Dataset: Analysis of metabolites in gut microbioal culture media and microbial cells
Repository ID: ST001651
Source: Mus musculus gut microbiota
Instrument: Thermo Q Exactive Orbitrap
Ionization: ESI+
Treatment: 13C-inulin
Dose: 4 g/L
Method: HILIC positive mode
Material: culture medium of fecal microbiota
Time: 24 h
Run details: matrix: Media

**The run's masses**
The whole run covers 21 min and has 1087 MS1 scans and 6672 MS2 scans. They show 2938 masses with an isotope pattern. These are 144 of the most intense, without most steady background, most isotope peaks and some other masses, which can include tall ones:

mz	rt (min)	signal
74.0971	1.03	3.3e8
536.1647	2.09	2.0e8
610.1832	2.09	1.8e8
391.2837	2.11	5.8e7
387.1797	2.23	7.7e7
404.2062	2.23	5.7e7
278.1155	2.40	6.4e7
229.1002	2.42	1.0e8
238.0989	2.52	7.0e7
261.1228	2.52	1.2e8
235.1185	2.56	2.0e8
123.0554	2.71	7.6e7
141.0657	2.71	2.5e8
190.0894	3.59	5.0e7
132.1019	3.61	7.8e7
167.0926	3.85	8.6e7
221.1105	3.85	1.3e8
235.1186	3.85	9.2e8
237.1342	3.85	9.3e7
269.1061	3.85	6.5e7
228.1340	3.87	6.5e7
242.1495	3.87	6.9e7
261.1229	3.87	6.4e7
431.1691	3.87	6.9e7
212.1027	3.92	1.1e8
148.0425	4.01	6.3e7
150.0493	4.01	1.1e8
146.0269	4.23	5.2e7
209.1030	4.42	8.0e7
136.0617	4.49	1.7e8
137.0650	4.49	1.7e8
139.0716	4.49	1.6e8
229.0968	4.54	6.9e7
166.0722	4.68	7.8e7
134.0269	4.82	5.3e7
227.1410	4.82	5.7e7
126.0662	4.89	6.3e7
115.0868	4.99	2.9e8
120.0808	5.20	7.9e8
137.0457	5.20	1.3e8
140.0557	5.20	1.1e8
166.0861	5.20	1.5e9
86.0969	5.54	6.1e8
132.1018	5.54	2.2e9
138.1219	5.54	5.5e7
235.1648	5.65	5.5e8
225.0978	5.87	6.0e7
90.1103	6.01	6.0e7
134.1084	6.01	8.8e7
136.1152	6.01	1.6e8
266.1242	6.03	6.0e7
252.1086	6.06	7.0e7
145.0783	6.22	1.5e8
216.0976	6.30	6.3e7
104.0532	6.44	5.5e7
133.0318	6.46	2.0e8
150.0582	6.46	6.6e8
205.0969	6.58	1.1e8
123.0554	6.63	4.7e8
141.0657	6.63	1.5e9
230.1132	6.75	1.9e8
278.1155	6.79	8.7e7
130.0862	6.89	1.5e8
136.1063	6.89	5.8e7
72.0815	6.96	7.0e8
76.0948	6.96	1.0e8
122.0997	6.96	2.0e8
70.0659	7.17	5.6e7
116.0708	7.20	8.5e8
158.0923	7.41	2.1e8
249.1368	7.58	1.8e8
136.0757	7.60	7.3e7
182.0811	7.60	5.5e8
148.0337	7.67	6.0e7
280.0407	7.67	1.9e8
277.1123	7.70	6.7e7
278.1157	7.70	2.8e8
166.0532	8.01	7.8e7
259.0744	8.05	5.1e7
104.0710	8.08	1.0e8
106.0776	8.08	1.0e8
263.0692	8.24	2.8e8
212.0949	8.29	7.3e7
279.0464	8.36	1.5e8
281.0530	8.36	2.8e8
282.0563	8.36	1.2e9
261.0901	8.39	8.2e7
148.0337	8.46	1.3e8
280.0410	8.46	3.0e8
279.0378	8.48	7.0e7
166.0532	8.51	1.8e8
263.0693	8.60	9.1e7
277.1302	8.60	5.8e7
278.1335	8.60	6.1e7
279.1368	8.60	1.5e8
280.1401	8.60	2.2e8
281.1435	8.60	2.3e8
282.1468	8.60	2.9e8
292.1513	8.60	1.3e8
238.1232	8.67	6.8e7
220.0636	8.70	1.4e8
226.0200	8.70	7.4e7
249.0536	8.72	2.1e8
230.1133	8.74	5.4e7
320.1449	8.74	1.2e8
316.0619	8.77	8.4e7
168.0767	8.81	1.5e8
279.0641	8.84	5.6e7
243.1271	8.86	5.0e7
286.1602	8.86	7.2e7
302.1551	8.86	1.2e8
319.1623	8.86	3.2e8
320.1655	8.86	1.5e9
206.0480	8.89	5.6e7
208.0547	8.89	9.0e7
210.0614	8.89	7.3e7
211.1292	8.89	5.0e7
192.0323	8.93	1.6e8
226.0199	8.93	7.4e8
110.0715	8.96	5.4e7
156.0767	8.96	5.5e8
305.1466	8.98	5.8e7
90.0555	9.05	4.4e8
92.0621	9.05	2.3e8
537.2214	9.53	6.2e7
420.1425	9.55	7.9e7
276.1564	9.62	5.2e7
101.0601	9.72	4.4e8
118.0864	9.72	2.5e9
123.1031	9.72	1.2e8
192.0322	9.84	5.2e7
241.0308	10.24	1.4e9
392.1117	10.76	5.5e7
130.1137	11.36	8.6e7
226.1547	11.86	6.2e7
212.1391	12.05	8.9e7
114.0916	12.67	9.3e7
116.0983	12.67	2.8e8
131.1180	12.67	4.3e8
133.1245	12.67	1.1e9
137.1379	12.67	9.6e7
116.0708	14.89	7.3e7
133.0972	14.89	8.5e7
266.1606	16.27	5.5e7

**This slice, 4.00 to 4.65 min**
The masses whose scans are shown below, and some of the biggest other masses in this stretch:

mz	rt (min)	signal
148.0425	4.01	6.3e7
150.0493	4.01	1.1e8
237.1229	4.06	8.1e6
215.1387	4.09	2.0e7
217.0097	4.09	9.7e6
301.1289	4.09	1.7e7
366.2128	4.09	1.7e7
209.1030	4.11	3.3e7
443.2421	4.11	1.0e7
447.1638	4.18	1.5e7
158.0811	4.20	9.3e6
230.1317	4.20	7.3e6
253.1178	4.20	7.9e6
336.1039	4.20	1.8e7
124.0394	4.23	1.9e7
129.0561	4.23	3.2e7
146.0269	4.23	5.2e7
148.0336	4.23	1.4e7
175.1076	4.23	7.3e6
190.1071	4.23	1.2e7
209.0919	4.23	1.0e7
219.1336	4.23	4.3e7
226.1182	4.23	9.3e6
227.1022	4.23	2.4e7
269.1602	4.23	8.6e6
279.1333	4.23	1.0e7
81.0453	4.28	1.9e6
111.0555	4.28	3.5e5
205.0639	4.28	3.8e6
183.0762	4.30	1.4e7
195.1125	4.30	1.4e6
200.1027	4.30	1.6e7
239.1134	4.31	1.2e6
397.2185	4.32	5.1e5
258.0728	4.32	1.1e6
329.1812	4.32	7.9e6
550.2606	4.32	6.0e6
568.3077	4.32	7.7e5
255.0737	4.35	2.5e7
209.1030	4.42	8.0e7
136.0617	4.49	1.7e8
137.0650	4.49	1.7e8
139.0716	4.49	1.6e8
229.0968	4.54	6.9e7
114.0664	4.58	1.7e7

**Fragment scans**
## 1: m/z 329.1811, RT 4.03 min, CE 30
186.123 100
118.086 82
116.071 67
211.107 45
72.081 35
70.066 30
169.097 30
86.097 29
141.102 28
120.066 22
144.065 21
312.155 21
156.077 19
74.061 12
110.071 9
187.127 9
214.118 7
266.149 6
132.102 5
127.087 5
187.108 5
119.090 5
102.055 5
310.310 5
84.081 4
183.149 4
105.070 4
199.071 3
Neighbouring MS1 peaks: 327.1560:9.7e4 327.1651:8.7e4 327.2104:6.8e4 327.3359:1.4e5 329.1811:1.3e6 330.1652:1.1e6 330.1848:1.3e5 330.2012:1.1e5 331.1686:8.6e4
Ion formula probably C14H25N4O5+. Another ion of the same compound would help confirm this. Confidence 0.77.
Assigned peaks: 312.155 = C14H22N3O5+ loss of NH3 | 266.149 = C13H20N3O3+ loss of CH5NO2 | 214.118 = C9H16N3O3+ | 211.107 = C10H15N2O3+ | 187.108 = C8H15N2O3+ | 186.123 = C8H16N3O2+ | 169.097 = C8H13N2O2+ | 156.077 = C6H10N3O2+ | 144.065 = C6H10NO3+ | 141.102 = C7H13N2O+ | 132.102 = C6H14NO2+ | 127.087 = C6H11N2O+ | 120.066 = C4H10NO3+ | 118.086 = C5H12NO2+ | 116.071 = C5H10NO2+ | 110.071 = C5H8N3+ | 102.055 = C4H8NO2+ | 86.097 = C5H12N+ | 84.081 = C5H10N+ | 74.061 = C3H8NO+ | 72.081 = C4H10N+ | 70.066 = C4H8N+

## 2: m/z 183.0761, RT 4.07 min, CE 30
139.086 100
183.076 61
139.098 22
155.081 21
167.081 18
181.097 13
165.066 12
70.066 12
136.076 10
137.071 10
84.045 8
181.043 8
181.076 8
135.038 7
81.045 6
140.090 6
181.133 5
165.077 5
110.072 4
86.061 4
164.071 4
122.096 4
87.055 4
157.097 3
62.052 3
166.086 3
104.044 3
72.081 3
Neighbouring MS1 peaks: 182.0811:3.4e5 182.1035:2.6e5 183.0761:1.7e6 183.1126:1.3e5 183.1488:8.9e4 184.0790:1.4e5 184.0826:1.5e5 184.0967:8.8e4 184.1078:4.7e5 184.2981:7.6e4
Ion formula C8H11N2O3+; adduct and structure open. Confidence 0.99.
Assigned peaks: 183.076 = C8H11N2O3+ (precursor) | 165.066 = C8H9N2O2+ loss of H2O | 155.081 = C7H11N2O2+ loss of CO | 139.086 = C7H11N2O+ loss of CO2 | 137.071 = C7H9N2O+ loss of CH2O2 | 84.045 = C4H6NO+ loss of C4H5NO2 | 81.045 = C4H5N2+ | 70.066 = C4H8N+

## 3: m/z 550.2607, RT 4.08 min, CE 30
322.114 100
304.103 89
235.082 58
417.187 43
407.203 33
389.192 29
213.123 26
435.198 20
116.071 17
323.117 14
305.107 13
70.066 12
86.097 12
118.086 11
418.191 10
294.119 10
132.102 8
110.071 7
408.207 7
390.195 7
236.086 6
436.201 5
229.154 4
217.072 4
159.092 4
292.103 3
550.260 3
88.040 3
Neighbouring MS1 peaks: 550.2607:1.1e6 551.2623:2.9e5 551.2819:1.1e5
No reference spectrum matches. No formula scored well. Fragments with one fitting formula: 118.086 C5H12NO2+, 116.071 C5H10NO2+, 110.071 C5H8N3+, 86.097 C5H12N+, 70.066 C4H8N+.

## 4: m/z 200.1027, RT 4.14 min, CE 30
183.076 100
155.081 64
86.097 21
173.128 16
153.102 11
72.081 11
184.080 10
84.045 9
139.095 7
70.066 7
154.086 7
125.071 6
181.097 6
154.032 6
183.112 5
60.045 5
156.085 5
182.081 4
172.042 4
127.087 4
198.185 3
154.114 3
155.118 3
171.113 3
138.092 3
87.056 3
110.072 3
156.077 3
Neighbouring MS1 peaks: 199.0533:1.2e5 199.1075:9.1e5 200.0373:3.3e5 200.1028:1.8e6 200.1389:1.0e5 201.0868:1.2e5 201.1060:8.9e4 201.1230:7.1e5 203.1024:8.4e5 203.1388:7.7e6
Ion formula C8H14N3O3+; adduct and structure open. Confidence 0.99.
Assigned peaks: 183.076 = C8H11N2O3+ loss of NH3 | 155.081 = C7H11N2O2+ loss of CH3NO | 125.071 = C6H9N2O+ loss of C2H5NO2 | 86.097 = C5H12N+ | 84.045 = C4H6NO+ | 72.081 = C4H10N+ | 70.066 = C4H8N+ | 60.045 = C2H6NO+

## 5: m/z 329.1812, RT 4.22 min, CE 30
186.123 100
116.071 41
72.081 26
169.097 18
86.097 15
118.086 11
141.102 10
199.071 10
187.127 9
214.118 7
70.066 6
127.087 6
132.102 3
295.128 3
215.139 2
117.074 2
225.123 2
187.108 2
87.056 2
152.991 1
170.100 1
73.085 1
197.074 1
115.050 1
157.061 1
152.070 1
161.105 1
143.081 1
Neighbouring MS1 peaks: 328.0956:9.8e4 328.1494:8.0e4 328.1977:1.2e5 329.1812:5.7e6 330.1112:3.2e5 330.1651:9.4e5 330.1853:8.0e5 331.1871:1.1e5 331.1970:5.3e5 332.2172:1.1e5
Likely formula C14H24N4O5 ([M+H]+, ion C14H25N4O5+). Confidence 0.96.
Possible structures for C14H24N4O5 [M+H]+ (probability): Asn-Val-Pro, CC(C)C(NC(=O)C(N)CC(N)=O)C(=O)N1CCCC1C(=O)O: 0.55 | not listed: 0.45
Assigned peaks: 214.118 = C9H16N3O3+ | 199.071 = C8H11N2O4+ | 186.123 = C8H16N3O2+ | 169.097 = C8H13N2O2+ | 141.102 = C7H13N2O+ | 127.087 = C6H11N2O+ | 118.086 = C5H12NO2+ | 116.071 = C5H10NO2+ | 86.097 = C5H12N+ | 72.081 = C4H10N+ | 70.066 = C4H8N+

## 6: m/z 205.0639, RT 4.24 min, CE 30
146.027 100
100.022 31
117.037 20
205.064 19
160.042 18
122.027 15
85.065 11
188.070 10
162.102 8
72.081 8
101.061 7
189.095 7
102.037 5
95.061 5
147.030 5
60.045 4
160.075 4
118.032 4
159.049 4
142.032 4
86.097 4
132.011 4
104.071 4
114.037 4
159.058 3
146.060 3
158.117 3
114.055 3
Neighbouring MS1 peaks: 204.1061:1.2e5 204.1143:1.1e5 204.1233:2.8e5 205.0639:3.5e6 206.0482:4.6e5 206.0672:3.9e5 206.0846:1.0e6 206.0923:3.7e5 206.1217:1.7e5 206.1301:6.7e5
Likely formula C7H12N2O3S ([M+H]+, ion C7H13N2O3S+). Confidence 0.83.
Possible structures for C7H12N2O3S [M+H]+ (probability): 2-(2-amino-2-oxoethyl)-1,3-thiazinane-4-carboxylic acid, NC(=O)CC1NC(C(=O)O)CCS1: 0.10 | not listed: 0.90
Assigned peaks: 205.064 = C7H13N2O3S+ (precursor) | 160.042 = C6H10NO2S+ loss of CH3NO | 146.027 = C5H8NO2S+ loss of C2H5NO | 122.027 = C3H8NO2S+ loss of C4H5NO | 118.032 = C4H8NOS+ loss of C3H5NO2 | 117.037 = C5H9OS+ loss of C2H4N2O2 | 102.037 = C4H8NS+ | 100.022 = C4H6NS+ | 95.061 = C5H7N2+ | 85.065 = C5H9O+ | 72.081 = C4H10N+ | 60.045 = C2H6NO+

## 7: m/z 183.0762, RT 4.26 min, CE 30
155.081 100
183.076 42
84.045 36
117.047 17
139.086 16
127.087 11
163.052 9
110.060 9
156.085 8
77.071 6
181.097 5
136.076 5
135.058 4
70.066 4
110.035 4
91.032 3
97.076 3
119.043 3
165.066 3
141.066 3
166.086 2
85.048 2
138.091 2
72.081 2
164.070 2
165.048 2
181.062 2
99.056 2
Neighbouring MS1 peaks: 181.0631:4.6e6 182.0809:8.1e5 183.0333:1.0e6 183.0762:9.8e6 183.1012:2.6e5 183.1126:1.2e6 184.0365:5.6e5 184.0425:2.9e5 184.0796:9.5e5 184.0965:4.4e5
Appears at about the same time as scan 4, which has this ion among its fragments, so it may be a piece formed before the scan. From this scan alone: Ion formula C8H11N2O3+; adduct and structure open. Confidence 0.99.
Assigned peaks: 183.076 = C8H11N2O3+ (precursor) | 155.081 = C7H11N2O2+ loss of CO | 139.086 = C7H11N2O+ loss of CO2 | 127.087 = C6H11N2O+ loss of C2O2 | 110.060 = C6H8NO+ loss of C2H3NO2 | 84.045 = C4H6NO+ loss of C4H5NO2 | 70.066 = C4H8N+

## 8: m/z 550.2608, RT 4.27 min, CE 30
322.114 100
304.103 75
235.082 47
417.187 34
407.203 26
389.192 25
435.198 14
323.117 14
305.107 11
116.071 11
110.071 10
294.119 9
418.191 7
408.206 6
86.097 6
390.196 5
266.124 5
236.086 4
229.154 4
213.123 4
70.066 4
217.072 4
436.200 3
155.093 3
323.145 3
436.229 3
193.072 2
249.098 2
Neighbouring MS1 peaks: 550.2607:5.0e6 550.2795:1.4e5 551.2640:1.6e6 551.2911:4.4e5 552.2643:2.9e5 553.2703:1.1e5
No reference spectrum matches. No formula scored well. Fragments with one fitting formula: 116.071 C5H10NO2+, 110.071 C5H8N3+, 86.097 C5H12N+.

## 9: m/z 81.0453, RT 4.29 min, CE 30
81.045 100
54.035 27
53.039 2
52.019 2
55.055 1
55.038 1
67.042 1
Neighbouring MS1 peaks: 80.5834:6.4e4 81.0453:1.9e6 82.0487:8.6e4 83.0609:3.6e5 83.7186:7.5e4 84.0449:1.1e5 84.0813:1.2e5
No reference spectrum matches. No formula scored well. Losses from the precursor: HCN to 54.035. Fragments with one fitting formula: 54.035 C3H4N+, 53.039 C4H5+, 52.019 C3H2N+.

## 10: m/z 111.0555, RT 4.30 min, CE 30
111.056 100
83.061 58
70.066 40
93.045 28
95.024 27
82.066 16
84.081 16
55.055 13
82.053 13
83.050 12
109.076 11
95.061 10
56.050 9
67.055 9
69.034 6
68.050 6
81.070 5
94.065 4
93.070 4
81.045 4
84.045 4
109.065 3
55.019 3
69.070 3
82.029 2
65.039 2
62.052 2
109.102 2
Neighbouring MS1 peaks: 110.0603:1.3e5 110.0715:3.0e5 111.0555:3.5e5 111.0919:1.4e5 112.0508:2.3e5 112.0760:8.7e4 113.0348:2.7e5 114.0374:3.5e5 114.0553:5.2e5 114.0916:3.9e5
Likely formula C5H6N2O ([M+H]+, ion C5H7N2O+). Confidence 0.78.
Assigned peaks: 111.056 = C5H7N2O+ (precursor) | 95.024 = C4H3N2O+ loss of CH4 | 93.045 = C5H5N2+ loss of H2O | 84.045 = C4H6NO+ loss of HCN | 83.061 = C4H7N2+ loss of CO | 81.045 = C4H5N2+ loss of CH2O | 69.034 = C4H5O+ loss of CH2N2 | 68.050 = C4H6N+ loss of HNCO | 56.050 = C3H6N+ loss of C2HNO | 55.055 = C4H7+ loss of CN2O | 55.019 = C3H3O+ loss of C2H4N2

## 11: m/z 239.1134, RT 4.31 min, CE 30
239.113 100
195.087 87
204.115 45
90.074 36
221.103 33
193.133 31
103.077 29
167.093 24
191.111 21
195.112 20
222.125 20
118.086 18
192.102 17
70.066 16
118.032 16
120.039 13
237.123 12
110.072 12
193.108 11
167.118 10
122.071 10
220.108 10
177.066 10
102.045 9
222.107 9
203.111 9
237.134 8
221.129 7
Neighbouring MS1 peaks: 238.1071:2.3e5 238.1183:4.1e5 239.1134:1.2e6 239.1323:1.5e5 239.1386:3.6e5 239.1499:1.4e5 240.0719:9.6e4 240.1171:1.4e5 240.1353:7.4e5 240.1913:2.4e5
Ion formula C10H15N4O3+; adduct and structure open. A better scan would help confirm this.

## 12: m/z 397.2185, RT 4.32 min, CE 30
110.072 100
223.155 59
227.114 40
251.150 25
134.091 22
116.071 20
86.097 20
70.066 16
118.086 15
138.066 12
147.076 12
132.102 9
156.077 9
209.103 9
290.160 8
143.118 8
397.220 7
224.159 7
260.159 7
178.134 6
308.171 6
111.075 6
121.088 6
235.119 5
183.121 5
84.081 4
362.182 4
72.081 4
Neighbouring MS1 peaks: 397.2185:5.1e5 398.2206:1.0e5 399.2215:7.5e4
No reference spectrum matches. Tentative formulas, best first: C17H29N6O5+, score 0.15. Fragments with one fitting formula: 156.077 C6H10N3O2+, 147.076 C5H11N2O3+, 138.066 C6H8N3O+, 118.086 C5H12NO2+, 116.071 C5H10NO2+, 86.097 C5H12N+, 70.066 C4H8N+.

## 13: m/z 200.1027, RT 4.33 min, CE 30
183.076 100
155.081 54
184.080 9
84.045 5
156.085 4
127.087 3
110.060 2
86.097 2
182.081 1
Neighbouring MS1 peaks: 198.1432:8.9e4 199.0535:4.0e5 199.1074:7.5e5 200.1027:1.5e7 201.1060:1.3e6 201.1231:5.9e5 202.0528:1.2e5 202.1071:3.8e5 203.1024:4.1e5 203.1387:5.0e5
Ion formula C8H14N3O3+; adduct and structure open. Confidence 0.99.
Possible structures for C8H13N3O3 [M+H]+ (probability): 3-[(2S,5S)-5-methyl-3,6-dioxopiperazin-2-yl]propanamide, CC1NC(=O)C(CCC(N)=O)NC1=O: 0.27 | not listed: 0.73
Assigned peaks: 183.076 = C8H11N2O3+ loss of NH3 | 155.081 = C7H11N2O2+ loss of CH3NO | 84.045 = C4H6NO+

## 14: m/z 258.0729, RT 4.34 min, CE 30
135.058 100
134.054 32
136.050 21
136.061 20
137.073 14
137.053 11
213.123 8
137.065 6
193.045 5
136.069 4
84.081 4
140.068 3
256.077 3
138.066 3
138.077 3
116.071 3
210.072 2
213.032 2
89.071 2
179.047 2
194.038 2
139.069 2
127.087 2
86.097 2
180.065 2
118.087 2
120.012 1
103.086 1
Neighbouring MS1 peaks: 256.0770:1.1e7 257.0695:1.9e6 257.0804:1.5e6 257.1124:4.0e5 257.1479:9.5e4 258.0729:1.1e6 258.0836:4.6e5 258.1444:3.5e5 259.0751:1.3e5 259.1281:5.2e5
Ion formula probably C12H13NNaO4+. Another ion of the same compound would help confirm this. Some main peaks are unassigned, so the spectrum may be mixed.

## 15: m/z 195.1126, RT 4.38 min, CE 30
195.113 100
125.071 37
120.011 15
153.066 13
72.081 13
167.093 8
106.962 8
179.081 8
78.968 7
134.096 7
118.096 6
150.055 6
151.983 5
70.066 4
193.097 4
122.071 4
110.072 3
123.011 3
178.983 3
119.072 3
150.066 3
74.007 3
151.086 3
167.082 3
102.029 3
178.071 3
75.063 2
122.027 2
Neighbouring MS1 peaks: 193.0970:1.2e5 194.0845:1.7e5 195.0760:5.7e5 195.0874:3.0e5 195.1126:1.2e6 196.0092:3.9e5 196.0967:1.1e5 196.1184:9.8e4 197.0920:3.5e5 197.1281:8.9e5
Likely formula C10H14N2O2 ([M+H]+, ion C10H15N2O2+). Confidence 0.79.
Assigned peaks: 195.113 = C10H15N2O2+ (precursor) | 179.081 = C9H11N2O2+ loss of CH4 | 167.082 = C8H11N2O2+ loss of C2H4 | 153.066 = C7H9N2O2+ loss of C3H6 | 151.086 = C8H11N2O+ loss of C2H4O | 150.055 = C8H8NO2+ loss of C2H7N | 134.096 = C9H12N+ loss of CH3NO2 | 125.071 = C6H9N2O+ loss of C4H6O | 72.081 = C4H10N+ | 70.066 = C4H8N+

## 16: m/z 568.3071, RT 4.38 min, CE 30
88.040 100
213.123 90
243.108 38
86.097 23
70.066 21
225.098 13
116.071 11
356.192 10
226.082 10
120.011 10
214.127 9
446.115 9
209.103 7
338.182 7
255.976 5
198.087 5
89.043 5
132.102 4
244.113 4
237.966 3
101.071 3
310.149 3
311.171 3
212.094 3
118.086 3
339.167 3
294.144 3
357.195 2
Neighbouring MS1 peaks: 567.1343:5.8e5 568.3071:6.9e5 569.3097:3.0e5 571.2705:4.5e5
[M+H]+ of C25H41N7O8; a weak lead is CCC(C)C(NC(=O)C(CC(N)=O)NC(=O)C(N)CCC(N)=O)C(=O)N1CCCC1C(=O)N1CCCC1C(=O)O or something close to it. Confidence 0.52.
Possible structures for C25H41N7O8 [M+H]+ (probability): CCC(C)C(NC(=O)C(CC(N)=O)NC(=O)C(N)CCC(N)=O)C(=O)N1CCCC1C(=O)N1CCCC1C(=O)O: 0.32 | CC(C)CC(NC(=O)C(CC(N)=O)NC(=O)C(N)CCC(N)=O)C(=O)N1CCCC1C(=O)N1CCCC1C(=O)O (in silico): 0.04 | not listed: 0.64
Assigned peaks: 356.192 = C15H26N5O5+ | 226.082 = C9H12N3O4+ | 213.123 = C10H17N2O3+ | 198.087 = C8H12N3O3+ | 116.071 = C5H10NO2+ | 88.040 = C3H6NO2+ | 86.097 = C5H12N+ | 70.066 = C4H8N+

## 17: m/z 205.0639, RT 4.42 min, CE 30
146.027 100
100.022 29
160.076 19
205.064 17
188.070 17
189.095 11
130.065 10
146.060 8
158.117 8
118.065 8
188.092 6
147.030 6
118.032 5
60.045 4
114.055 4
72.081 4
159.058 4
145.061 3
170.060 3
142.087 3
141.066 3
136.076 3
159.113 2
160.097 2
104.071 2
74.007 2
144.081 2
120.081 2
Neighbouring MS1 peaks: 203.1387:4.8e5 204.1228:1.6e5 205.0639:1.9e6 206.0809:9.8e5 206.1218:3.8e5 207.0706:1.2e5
Likely formula C7H12N2O3S ([M+H]+, ion C7H13N2O3S+). Confidence 0.85.
Possible structures for C7H12N2O3S [M+H]+ (probability): 2-(2-amino-2-oxoethyl)-1,3-thiazinane-4-carboxylic acid, NC(=O)CC1NC(C(=O)O)CCS1: 0.10 | not listed: 0.90
Assigned peaks: 205.064 = C7H13N2O3S+ (precursor) | 146.027 = C5H8NO2S+ loss of C2H5NO | 118.032 = C4H8NOS+ loss of C3H5NO2 | 114.055 = C5H8NO2+ loss of C2H5NOS | 100.022 = C4H6NS+ | 72.081 = C4H10N+ | 60.045 = C2H6NO+

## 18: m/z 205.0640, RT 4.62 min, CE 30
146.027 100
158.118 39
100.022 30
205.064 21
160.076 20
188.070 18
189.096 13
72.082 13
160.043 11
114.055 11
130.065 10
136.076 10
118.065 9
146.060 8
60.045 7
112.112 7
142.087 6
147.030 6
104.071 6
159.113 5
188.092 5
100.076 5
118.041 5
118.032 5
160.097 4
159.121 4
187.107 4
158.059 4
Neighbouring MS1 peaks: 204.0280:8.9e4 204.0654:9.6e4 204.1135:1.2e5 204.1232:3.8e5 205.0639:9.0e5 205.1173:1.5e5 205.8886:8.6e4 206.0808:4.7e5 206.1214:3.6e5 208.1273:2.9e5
Likely formula C7H12N2O3S ([M+H]+, ion C7H13N2O3S+). Confidence 0.86.
Possible structures for C7H12N2O3S [M+H]+ (probability): 2-(2-amino-2-oxoethyl)-1,3-thiazinane-4-carboxylic acid, NC(=O)CC1NC(C(=O)O)CCS1: 0.10 | not listed: 0.90
Assigned peaks: 205.064 = C7H13N2O3S+ (precursor) | 160.043 = C6H10NO2S+ loss of CH3NO | 146.027 = C5H8NO2S+ loss of C2H5NO | 142.087 = C7H12NO2+ loss of HNOS | 118.032 = C4H8NOS+ loss of C3H5NO2 | 114.055 = C5H8NO2+ loss of C2H5NOS | 104.071 = C4H10NO2+ | 100.076 = C5H10NO+ | 100.022 = C4H6NS+ | 72.082 = C4H10N+ | 60.045 = C2H6NO+

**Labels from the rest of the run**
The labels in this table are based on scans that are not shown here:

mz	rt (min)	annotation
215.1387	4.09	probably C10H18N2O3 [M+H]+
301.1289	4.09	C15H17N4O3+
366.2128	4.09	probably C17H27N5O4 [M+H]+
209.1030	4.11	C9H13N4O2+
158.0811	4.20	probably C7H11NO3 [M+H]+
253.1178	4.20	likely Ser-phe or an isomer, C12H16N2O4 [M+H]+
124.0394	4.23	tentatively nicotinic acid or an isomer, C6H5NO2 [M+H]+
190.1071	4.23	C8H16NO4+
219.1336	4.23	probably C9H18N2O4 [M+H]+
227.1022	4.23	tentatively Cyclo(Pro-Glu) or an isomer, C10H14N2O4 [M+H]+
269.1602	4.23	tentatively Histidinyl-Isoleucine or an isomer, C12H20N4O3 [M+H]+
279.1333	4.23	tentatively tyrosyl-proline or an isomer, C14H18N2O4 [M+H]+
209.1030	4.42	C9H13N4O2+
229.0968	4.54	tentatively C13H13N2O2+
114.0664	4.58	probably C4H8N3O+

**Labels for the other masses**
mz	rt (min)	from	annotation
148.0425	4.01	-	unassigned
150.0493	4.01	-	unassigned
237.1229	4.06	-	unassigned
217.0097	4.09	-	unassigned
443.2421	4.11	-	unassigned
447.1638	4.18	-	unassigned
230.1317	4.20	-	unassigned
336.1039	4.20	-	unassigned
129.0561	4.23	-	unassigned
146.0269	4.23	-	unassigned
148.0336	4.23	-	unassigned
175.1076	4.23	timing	probably [M+NH4]+ of the molecule that gives 158.0811 (C7H11NO3)
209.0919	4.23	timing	probably [M+H-H2O]+ of the molecule that gives 227.1022 (tentatively Cyclo(Pro-Glu) or an isomer)
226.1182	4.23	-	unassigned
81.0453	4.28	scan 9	unassigned
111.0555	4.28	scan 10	probably C5H6N2O [M+H]+
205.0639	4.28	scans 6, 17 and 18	probably C7H12N2O3S [M+H]+
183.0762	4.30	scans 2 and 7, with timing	C8H11N2O3+, probably an in-source fragment of the molecule that gives 200.1027 (C8H14N3O3+)
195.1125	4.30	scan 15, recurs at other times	probably C10H14N2O2 [M+H]+ (perhaps background, or a peak's tail)
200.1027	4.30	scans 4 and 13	C8H14N3O3+
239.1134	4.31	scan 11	probably C10H15N4O3+
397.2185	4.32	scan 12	unassigned
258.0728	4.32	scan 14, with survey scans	probably an isotope peak of 256.0770, and not the ion that its scan alone suggests
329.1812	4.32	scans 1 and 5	probably C14H24N4O5 [M+H]+
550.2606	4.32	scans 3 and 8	unassigned
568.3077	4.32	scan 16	tentatively CCC(C)C(NC(=O)C(CC(N)=O)NC(=O)C(N)CCC(N)=O)C(=O)N1CCCC1C(=O)N1CCCC1C(=O)O or an isomer, C25H41N7O8 [M+H]+
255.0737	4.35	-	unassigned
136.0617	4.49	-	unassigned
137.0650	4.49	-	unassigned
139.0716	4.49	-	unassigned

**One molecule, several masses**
- At 4.20 min, 2 masses probably come from one molecule, C7H11NO3: 158.0811 [M+H]+ and 175.1076 [M+NH4]+.
- At 4.23 min, 2 masses probably come from one molecule, tentatively Cyclo(Pro-Glu) or an isomer (C10H14N2O4): 227.1022 [M+H]+ and 209.0919 [M+H-H2O]+.